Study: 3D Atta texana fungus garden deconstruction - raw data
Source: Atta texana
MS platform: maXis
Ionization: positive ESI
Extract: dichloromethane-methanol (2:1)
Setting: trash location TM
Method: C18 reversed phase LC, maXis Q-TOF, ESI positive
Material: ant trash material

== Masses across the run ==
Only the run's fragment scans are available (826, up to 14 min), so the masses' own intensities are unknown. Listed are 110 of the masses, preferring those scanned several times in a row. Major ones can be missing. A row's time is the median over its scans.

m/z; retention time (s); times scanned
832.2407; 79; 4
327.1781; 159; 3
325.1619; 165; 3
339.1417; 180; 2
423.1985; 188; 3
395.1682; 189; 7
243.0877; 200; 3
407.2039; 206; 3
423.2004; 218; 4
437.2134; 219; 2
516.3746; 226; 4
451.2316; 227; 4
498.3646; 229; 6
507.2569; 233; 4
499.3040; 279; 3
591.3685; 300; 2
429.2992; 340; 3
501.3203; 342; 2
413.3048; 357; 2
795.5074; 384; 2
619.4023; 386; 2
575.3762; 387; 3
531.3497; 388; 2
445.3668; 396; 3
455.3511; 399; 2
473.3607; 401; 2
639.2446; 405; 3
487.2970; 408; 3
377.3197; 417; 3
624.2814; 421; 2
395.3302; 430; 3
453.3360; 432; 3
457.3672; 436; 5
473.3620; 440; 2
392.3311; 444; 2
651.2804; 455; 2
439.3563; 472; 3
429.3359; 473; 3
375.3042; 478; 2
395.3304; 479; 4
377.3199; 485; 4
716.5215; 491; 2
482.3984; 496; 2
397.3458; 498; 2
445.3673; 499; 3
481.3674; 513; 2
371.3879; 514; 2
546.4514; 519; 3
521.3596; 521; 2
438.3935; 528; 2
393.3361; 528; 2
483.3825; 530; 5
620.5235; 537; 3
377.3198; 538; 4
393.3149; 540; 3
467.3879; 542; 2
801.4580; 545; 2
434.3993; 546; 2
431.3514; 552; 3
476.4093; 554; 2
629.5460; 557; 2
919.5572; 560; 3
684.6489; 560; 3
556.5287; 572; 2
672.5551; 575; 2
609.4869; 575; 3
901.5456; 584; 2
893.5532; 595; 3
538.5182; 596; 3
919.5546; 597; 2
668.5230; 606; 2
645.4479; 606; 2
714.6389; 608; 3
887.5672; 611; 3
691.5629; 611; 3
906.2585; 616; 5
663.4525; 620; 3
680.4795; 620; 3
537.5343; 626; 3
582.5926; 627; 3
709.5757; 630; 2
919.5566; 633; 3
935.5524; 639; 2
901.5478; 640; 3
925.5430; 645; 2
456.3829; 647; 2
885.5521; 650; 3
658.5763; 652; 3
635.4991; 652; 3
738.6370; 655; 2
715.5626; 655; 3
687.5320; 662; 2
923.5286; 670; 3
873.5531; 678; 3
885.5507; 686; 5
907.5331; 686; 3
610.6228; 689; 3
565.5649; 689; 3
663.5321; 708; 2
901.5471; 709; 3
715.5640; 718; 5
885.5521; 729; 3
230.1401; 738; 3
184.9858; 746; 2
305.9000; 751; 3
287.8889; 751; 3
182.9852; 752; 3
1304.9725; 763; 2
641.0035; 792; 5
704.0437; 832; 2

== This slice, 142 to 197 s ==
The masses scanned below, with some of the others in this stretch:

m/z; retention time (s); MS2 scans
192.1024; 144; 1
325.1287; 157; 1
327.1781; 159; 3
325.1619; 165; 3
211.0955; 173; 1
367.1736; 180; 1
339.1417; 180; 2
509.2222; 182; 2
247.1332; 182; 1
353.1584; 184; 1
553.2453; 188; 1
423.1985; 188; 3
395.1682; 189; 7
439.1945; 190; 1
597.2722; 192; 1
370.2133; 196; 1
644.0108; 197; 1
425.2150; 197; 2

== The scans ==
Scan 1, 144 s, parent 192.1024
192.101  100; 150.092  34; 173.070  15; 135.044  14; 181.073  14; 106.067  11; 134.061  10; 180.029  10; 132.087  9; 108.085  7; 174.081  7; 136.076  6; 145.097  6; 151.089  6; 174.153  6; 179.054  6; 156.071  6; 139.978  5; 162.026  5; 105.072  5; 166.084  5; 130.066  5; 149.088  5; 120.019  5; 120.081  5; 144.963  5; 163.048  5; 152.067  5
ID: The ion is C11H14NO2+. A better scan would help confirm this.

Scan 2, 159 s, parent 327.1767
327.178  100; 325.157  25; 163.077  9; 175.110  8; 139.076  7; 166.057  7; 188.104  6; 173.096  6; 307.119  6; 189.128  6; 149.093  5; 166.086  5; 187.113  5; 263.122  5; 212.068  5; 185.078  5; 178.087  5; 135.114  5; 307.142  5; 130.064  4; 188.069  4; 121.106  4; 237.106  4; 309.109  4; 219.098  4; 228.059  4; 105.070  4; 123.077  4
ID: Tentative composition C16H24N4NaO2+. A better scan would help confirm this.

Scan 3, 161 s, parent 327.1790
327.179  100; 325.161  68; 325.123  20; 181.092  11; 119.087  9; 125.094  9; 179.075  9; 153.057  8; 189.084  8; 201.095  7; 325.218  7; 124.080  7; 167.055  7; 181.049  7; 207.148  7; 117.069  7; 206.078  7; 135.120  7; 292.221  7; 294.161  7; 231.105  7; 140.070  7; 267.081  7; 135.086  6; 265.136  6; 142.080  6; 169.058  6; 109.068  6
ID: Tentative composition C16H24N4NaO2+. A better scan would help confirm this.

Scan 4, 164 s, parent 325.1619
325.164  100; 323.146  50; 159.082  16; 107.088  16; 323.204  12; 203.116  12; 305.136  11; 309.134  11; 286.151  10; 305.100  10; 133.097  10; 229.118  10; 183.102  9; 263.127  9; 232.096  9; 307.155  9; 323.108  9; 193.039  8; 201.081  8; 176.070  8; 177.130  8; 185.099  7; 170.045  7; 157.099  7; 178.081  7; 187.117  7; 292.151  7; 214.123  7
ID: Tentative composition C15H26NaO6+. A better scan would help confirm this.

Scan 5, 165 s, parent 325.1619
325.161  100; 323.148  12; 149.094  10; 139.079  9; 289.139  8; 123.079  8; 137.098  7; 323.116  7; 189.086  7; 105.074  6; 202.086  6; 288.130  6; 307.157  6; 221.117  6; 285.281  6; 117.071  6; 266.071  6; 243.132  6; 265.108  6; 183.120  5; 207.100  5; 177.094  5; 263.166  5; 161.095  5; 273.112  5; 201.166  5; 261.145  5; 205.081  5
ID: Tentative composition C15H26NaO6+.

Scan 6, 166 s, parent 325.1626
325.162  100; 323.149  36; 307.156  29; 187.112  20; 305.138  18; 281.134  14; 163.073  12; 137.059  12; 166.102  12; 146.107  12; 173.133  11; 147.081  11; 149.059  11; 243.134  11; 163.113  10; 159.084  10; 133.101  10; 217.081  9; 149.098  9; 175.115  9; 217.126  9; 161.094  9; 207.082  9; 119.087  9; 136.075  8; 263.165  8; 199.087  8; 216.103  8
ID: Tentative composition C15H26NaO6+. A better scan would help confirm this.

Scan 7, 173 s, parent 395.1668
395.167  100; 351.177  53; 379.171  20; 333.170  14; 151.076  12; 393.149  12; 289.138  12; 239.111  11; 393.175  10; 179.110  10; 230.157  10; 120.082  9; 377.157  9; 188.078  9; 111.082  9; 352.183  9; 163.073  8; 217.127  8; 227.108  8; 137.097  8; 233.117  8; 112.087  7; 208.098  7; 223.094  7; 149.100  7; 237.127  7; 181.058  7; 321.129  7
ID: Neutral losses: H2O to 377.157, CO2 to 351.177. Low-mass fragments fit 112.087 C5H10N3+.

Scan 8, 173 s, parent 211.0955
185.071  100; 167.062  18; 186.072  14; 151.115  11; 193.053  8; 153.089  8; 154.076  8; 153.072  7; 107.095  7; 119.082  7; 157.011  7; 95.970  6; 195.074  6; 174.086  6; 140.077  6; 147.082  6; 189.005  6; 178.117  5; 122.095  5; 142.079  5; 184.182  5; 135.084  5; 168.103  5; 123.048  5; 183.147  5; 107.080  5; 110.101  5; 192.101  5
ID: Tentative composition C11H15O4+. A better scan would help confirm this. Much of the strong signal is not assigned to this ion.

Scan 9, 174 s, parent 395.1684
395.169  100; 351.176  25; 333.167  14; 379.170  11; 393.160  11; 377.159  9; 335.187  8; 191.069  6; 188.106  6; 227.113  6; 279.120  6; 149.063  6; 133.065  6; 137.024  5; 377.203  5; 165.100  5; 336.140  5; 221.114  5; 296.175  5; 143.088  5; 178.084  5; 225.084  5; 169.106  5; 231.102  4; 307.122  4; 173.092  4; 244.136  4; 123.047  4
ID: Tentative composition C20H27O8+. A better scan would help confirm this.

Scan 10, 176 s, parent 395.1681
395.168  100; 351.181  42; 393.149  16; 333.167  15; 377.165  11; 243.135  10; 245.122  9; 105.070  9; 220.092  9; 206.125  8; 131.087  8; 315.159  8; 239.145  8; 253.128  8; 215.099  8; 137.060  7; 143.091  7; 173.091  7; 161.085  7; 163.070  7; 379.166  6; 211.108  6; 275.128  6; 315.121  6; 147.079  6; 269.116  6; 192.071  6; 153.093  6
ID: Tentative composition C20H27O8+. A better scan would help confirm this.

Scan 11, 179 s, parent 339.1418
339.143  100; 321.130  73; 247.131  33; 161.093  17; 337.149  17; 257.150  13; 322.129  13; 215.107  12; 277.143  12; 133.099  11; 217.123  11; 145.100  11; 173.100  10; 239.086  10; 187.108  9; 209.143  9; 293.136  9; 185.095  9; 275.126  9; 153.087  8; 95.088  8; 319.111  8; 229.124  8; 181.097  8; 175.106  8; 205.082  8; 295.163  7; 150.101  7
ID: Neutral losses: CH2O2 to 293.136, CH2O2 + H2O to 275.126. Low-mass fragments fit 145.100 C11H13+. Tentative formulas, best first: C15H24NaO7+, score 0.44.

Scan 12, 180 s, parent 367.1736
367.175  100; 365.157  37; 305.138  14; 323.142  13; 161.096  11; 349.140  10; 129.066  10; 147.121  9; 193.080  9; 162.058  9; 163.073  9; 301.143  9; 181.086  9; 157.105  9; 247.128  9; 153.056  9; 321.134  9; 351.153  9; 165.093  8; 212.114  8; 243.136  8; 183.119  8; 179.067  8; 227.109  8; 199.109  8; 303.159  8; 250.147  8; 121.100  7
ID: Neutral losses: CH2O2 + H2O to 303.159. Low-mass fragments fit 121.100 C9H13+.

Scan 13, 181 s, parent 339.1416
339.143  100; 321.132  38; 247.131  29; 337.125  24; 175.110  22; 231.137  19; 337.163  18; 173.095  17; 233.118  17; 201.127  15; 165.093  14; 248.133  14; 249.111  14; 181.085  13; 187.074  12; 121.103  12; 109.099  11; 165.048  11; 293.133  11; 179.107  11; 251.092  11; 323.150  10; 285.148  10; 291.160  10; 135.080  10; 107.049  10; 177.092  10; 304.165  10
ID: Tentative composition C15H24NaO7+. A better scan would help confirm this.

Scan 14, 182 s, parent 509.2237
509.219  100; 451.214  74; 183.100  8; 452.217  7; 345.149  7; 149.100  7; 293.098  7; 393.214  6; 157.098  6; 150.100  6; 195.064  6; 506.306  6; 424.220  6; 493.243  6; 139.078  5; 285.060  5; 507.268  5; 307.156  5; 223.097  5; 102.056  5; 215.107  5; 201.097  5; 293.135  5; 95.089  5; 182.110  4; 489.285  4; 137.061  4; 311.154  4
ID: Unassigned.

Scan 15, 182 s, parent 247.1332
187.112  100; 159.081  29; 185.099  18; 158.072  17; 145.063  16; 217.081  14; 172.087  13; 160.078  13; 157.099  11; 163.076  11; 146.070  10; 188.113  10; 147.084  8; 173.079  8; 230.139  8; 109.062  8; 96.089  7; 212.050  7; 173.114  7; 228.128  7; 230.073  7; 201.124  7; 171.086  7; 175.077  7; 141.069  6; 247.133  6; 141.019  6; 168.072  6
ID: The ion is C15H19O3+.
Peak formulas, by exact mass:
158.072: C11H10O+•
159.081: C11H11O+ (C4H8O2 lost)
163.076: C10H11O2+ (C5H8O lost)
187.112: C13H15O+ (C2H4O2 lost)
247.133: C15H19O3+ precursor

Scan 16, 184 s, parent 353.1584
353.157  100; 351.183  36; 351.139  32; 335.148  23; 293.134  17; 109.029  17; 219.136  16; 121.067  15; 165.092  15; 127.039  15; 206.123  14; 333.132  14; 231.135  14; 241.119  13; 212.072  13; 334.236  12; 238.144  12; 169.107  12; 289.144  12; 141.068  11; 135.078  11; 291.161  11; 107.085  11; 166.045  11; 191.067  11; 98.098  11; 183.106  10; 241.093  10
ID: Tentative composition C16H26NaO7+. A better scan would help confirm this.

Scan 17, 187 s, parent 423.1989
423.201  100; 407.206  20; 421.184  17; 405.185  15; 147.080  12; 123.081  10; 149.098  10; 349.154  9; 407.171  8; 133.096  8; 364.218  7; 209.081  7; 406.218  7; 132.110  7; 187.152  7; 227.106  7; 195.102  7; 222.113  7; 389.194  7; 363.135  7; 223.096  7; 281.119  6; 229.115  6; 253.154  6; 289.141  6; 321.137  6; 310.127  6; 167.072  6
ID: Tentative composition C20H32NaO8+. A better scan would help confirm this.

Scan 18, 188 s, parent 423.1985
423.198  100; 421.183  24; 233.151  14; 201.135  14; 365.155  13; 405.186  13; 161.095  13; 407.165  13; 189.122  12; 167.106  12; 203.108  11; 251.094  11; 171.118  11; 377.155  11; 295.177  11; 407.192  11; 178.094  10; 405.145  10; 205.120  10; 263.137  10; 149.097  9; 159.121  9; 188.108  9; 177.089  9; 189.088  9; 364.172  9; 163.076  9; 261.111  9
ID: Tentative composition C20H32NaO8+. A better scan would help confirm this.

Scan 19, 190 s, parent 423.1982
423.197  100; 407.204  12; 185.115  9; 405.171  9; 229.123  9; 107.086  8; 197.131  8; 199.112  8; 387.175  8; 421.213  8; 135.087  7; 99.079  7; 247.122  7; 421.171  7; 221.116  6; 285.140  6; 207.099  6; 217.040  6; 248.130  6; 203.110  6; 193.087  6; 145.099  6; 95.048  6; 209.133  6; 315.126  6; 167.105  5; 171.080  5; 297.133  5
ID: Tentative composition C20H32NaO8+. A better scan would help confirm this.

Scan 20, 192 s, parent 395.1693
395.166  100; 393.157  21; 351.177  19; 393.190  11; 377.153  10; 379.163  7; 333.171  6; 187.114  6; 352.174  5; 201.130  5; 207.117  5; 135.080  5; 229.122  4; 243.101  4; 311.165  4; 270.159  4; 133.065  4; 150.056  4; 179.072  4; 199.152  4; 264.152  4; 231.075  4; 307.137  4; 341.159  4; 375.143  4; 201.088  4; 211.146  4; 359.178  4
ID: Low-mass fragments fit 135.080 C9H11O+.

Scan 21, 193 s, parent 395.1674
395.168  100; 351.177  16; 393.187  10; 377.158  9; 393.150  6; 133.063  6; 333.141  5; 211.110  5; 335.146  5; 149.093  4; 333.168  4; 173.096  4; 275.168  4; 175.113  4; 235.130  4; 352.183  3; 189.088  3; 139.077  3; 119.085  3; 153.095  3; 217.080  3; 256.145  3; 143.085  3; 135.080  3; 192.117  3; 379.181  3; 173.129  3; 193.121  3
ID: Tentative composition C18H28NaO8+.
Peak formulas, by exact mass:
119.085: C9H11+
135.080: C9H11O+
143.085: C11H11+
149.093: C8H14NaO+
173.096: C12H13O+
175.113: C12H15O+
189.088: C10H14NaO2+
193.121: C12H17O2+
211.110: C15H15O+
235.130: C12H20NaO3+
256.145: C17H20O2+•
333.168: C17H26NaO5+ (CH2O3 lost)
335.146: C16H24NaO6+ (C2H4O2 lost)
351.177: C17H28NaO6+ (CO2 lost)
377.158: C18H26NaO7+ (H2O lost)
395.168: C18H28NaO8+ precursor

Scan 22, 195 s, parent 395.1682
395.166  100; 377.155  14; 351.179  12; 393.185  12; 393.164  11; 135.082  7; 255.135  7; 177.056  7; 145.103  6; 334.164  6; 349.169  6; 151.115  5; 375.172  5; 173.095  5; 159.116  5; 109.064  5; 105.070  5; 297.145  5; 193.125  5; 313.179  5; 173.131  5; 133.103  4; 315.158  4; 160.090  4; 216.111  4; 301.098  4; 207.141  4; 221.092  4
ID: Tentative composition C18H28NaO8+. A better scan would help confirm this.

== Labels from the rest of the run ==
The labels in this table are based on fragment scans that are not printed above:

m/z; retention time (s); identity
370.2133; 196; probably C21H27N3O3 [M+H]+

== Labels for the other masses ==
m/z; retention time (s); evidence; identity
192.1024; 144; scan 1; probably C11H14NO2+
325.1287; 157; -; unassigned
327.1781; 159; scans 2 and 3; tentatively C16H24N4NaO2+
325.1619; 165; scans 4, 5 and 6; tentatively C15H26NaO6+
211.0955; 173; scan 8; tentatively C11H15O4+ (the spectrum may be mixed)
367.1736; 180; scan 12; unassigned
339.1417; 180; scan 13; tentatively C15H24NaO7+
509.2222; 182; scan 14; unassigned
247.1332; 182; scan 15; C15H19O3+
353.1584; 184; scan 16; tentatively C16H26NaO7+
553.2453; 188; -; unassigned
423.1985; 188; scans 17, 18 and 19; tentatively C20H32NaO8+
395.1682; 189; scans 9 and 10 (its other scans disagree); tentatively C20H27O8+
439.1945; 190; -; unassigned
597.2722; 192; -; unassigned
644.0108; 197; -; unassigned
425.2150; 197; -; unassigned